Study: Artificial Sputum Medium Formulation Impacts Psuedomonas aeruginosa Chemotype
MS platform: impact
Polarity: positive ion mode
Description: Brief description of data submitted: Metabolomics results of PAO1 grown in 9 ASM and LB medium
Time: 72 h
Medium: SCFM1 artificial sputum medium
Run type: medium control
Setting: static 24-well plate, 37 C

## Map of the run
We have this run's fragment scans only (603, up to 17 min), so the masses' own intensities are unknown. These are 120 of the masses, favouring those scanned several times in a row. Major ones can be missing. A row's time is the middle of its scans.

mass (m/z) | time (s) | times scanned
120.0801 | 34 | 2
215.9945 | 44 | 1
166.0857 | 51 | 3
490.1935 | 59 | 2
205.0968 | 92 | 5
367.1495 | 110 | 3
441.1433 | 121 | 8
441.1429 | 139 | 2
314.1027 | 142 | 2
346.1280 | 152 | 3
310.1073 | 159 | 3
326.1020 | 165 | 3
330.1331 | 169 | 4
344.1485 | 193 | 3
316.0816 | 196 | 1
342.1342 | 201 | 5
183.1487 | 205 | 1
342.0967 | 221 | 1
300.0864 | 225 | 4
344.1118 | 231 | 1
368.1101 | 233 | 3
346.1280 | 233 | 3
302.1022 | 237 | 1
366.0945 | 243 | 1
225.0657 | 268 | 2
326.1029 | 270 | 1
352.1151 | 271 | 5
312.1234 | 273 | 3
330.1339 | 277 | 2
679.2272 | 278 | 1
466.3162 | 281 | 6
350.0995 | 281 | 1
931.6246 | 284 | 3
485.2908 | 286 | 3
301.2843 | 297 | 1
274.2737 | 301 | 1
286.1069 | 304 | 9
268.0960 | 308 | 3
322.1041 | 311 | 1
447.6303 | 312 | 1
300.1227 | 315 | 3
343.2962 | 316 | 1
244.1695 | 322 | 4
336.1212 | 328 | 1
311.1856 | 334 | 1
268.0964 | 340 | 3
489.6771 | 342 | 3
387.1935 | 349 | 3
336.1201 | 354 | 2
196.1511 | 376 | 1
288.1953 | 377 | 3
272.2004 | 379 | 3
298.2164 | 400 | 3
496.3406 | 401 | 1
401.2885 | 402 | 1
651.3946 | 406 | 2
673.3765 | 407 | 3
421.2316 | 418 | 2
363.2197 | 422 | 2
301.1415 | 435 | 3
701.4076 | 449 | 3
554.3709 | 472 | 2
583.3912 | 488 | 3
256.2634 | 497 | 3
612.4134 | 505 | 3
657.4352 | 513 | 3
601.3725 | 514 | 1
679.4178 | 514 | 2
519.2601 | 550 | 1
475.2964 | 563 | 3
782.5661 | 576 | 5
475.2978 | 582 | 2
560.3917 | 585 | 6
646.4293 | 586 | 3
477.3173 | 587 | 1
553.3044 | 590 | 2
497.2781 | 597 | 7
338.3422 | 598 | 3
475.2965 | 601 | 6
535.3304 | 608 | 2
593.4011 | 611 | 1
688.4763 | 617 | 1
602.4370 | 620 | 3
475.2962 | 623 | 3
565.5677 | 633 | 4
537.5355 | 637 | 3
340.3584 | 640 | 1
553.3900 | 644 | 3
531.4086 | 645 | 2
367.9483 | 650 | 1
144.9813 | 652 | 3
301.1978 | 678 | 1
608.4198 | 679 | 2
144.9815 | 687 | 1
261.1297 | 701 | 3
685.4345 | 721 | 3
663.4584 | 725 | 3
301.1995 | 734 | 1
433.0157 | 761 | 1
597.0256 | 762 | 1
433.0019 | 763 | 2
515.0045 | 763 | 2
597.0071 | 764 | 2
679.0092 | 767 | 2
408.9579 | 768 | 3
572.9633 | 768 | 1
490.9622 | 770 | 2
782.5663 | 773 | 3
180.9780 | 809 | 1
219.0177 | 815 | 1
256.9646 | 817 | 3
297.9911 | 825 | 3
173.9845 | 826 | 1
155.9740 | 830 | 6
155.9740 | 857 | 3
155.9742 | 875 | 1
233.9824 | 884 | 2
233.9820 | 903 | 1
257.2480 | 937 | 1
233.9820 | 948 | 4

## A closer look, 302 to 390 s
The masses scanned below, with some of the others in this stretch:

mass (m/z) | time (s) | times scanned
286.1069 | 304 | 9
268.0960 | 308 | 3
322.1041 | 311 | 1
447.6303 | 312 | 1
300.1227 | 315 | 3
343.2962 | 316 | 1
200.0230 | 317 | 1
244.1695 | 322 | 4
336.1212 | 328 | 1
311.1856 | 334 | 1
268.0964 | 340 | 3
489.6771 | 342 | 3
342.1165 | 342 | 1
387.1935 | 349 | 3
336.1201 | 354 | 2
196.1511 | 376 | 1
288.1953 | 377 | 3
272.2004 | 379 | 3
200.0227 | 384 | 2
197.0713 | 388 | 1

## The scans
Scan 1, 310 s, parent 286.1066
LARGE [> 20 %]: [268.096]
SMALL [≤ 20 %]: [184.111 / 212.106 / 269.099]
[M+H]+ of C16H15NO4, probably Coumarin 343, O=C(O)c1cc2cc3c4c(c2oc1=O)CCCN4CCC3. Estimated probability 0.82.
Candidates for C16H15NO4 [M+H]+, with the chance of each: 0.82 Coumarin 343, O=C(O)c1cc2cc3c4c(c2oc1=O)CCCN4CCC3 | 0.18 none of these
Annotated peaks: 184.111 C13H14N+ | 212.106 C14H14NO+ | 268.096 C16H14NO3+

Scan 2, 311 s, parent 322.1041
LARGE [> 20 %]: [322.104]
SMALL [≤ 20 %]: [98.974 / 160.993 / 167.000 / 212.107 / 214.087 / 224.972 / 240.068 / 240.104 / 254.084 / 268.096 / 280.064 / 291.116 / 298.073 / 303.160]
Ion formula C17H17NNaO4+; adduct and structure open. This ion alone may not settle the call.

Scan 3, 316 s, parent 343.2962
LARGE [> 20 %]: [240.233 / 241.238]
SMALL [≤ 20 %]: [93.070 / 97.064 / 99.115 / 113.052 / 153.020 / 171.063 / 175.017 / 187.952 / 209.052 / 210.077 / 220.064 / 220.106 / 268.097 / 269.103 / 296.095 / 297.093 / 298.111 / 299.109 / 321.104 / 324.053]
Best ion formula, uncertain: C19H39N2O3+. Estimated probability 0.89.
Annotated peaks: 93.070 C7H9+ | 97.064 C6H9O+ | 240.233 C15H30NO+

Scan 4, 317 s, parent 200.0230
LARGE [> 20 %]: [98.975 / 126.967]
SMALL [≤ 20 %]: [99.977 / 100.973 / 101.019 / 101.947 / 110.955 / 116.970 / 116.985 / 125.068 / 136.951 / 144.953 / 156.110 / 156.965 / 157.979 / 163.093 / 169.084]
Likely inorganic or metal-containing ion. Estimated probability 0.80.

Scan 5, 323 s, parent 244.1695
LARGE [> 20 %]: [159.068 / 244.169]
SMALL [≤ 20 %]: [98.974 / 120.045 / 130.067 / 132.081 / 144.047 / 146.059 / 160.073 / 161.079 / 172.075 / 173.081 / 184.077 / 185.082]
Likely formula C16H21NO ([M+H]+, ion C16H22NO+). A better scan would help confirm this. Estimated probability 0.91.
Candidates for C16H21NO [M+H]+, with the chance of each: 0.27 HHQ, CCCCCCCc1cc(=O)c2ccccc2[nH]1 | 0.04 2-(5-methylhexyl)-1H-quinolin-4-one, CC(C)CCCCc1cc(=O)c2ccccc2[nH]1 | 0.69 none of these
Annotated peaks: 159.068 C10H9NO+• | 172.075 C11H10NO+ | 244.169 precursor

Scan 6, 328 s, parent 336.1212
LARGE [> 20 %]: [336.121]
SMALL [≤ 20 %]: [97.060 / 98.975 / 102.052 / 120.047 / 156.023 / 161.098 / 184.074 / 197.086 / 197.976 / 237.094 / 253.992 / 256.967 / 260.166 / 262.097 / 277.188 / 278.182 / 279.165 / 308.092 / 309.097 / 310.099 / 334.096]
Best ion formula, uncertain: C18H19NNaO4+. A better scan would help confirm this.

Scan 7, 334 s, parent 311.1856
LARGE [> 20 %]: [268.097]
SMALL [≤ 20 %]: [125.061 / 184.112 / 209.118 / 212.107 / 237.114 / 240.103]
Best ion formula, uncertain: C17H27O5+. A better scan would help confirm this. Some main peaks are unassigned, so the spectrum may be mixed.

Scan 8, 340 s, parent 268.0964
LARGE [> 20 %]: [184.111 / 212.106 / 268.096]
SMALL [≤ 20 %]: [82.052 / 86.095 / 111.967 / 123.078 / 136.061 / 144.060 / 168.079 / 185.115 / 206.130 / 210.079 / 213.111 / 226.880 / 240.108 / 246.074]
Ion formula C16H14NO3+; adduct and structure open. A better scan would help confirm this. Estimated probability 0.90.
Candidates for C16H15NO4 [M+H-H2O]+, with the chance of each: 0.26 Coumarin 343, O=C(O)c1cc2cc3c4c(c2oc1=O)CCCN4CCC3 | 0.74 none of these
Annotated peaks: 184.111 C13H14N+ | 212.106 C14H14NO+ | 268.096 precursor

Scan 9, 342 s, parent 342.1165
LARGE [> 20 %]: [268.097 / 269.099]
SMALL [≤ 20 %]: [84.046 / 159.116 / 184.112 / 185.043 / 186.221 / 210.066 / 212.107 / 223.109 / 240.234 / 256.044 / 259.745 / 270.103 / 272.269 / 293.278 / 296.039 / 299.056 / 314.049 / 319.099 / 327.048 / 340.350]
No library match. Ranked ion formulas (unconfirmed): C19H20NO3S+, score 0.16.

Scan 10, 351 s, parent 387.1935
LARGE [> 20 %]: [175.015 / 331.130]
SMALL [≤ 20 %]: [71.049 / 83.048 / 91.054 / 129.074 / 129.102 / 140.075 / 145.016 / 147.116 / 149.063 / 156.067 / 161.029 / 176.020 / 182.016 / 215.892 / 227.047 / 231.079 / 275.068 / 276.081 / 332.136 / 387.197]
Best ion formula, uncertain: C21H27N2O5+.

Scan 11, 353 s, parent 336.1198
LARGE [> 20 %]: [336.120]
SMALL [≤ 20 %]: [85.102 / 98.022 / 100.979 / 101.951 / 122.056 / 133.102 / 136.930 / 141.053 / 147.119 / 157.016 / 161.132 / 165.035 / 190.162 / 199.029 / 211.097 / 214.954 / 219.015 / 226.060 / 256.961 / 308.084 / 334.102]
Best ion formula, uncertain: C18H19NNaO4+. A better scan would help confirm this.

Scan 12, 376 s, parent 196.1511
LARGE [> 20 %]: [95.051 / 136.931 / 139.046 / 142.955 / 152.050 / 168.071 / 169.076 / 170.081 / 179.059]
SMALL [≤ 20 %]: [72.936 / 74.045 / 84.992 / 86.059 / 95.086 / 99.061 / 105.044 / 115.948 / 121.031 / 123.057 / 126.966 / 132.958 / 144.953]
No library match. No confident formula.

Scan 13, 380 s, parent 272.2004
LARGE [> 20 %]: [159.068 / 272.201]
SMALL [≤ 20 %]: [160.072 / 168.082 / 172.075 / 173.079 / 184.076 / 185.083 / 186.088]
Tentatively 2-Nonylquinolin-4(1h)-One, CCCCCCCCCc1cc(=O)c2ccccc2[nH]1 (C18H25NO, [M+H]+). Estimated probability 0.65. Likely class: Quinolines and derivatives.
Candidates for C18H25NO [M+H]+, with the chance of each: 0.65 2-Nonylquinolin-4(1h)-One, CCCCCCCCCc1cc(=O)c2ccccc2[nH]1 | 0.04 3-methyl-2-octyl-1H-quinolin-4-one, CCCCCCCCc1[nH]c2ccccc2c(=O)c1C | 0.31 none of these
Annotated peaks: 159.068 C10H9NO+• | 172.075 C11H10NO+ | 272.201 precursor

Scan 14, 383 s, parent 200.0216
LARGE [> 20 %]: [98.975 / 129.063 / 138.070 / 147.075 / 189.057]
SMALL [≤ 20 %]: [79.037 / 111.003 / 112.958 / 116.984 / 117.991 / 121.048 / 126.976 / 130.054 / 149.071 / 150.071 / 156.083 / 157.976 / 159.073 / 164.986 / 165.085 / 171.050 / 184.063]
Likely inorganic or metal-containing ion. A better scan would help confirm this. Estimated probability 0.74.

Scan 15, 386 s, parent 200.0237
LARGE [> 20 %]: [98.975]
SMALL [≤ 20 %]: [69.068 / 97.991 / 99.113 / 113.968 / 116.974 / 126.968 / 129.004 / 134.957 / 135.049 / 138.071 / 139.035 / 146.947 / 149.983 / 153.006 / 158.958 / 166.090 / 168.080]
Likely inorganic or metal-containing ion. A better scan would help confirm this. Estimated probability 0.73.

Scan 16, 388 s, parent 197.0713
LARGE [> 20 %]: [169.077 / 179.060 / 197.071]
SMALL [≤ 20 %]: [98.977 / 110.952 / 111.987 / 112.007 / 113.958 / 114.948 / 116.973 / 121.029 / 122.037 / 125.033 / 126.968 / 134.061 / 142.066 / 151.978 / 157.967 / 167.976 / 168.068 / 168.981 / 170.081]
Likely formula C12H8N2O ([M+H]+, ion C12H9N2O+). Estimated probability 0.84.
Candidates for C12H8N2O [M+H]+, with the chance of each: 0.12 2-Phenazinol, O=c1ccc2nc3ccccc3[nH]c-2c1 | 0.06 Oc1cccc2c1ccc1nccnc12 (in silico) | 0.82 none of these
Annotated peaks: 169.077 C11H9N2+ | 179.060 C12H7N2+ | 197.071 precursor

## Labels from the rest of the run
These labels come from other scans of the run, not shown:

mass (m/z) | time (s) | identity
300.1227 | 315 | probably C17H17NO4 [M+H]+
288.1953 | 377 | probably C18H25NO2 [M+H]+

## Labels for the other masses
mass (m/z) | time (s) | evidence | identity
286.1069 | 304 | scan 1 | likely Coumarin 343, C16H15NO4 [M+H]+, usually a lab contaminant
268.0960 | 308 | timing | probably [M+H-H2O]+ of the molecule that gives 286.1069 (likely Coumarin 343), usually a lab contaminant
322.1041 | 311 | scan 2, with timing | probably [M+Na]+ of the molecule that gives 300.1227 (C17H17NO4)
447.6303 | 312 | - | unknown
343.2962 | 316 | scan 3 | tentatively C19H39N2O3+
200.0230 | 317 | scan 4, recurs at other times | probably an inorganic or metal-containing ion (perhaps background, or a peak's tail)
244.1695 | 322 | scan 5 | probably C16H21NO [M+H]+
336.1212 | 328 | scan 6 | tentatively C18H19NNaO4+
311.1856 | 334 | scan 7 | tentatively C17H27O5+ (the spectrum may be mixed)
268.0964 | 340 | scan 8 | probably C16H14NO3+
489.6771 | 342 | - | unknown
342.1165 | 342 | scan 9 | unknown
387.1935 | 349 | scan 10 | tentatively C21H27N2O5+
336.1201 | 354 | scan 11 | tentatively C18H19NNaO4+
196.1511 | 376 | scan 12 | unknown
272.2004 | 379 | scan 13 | tentatively 2-Nonylquinolin-4(1h)-One, C18H25NO [M+H]+
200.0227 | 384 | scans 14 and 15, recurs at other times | probably an inorganic or metal-containing ion (perhaps background, or a peak's tail)
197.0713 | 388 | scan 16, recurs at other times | probably C12H8N2O [M+H]+ (perhaps background, or a peak's tail)

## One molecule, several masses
- At 304 s, 2 masses probably come from one molecule, likely Coumarin 343 (C16H15NO4), usually a lab contaminant: 286.1069 [M+H]+ and 268.0960 [M+H-H2O]+.
- At 315 s, 2 masses probably come from one molecule, C17H17NO4: 300.1227 [M+H]+ and 322.1041 [M+Na]+.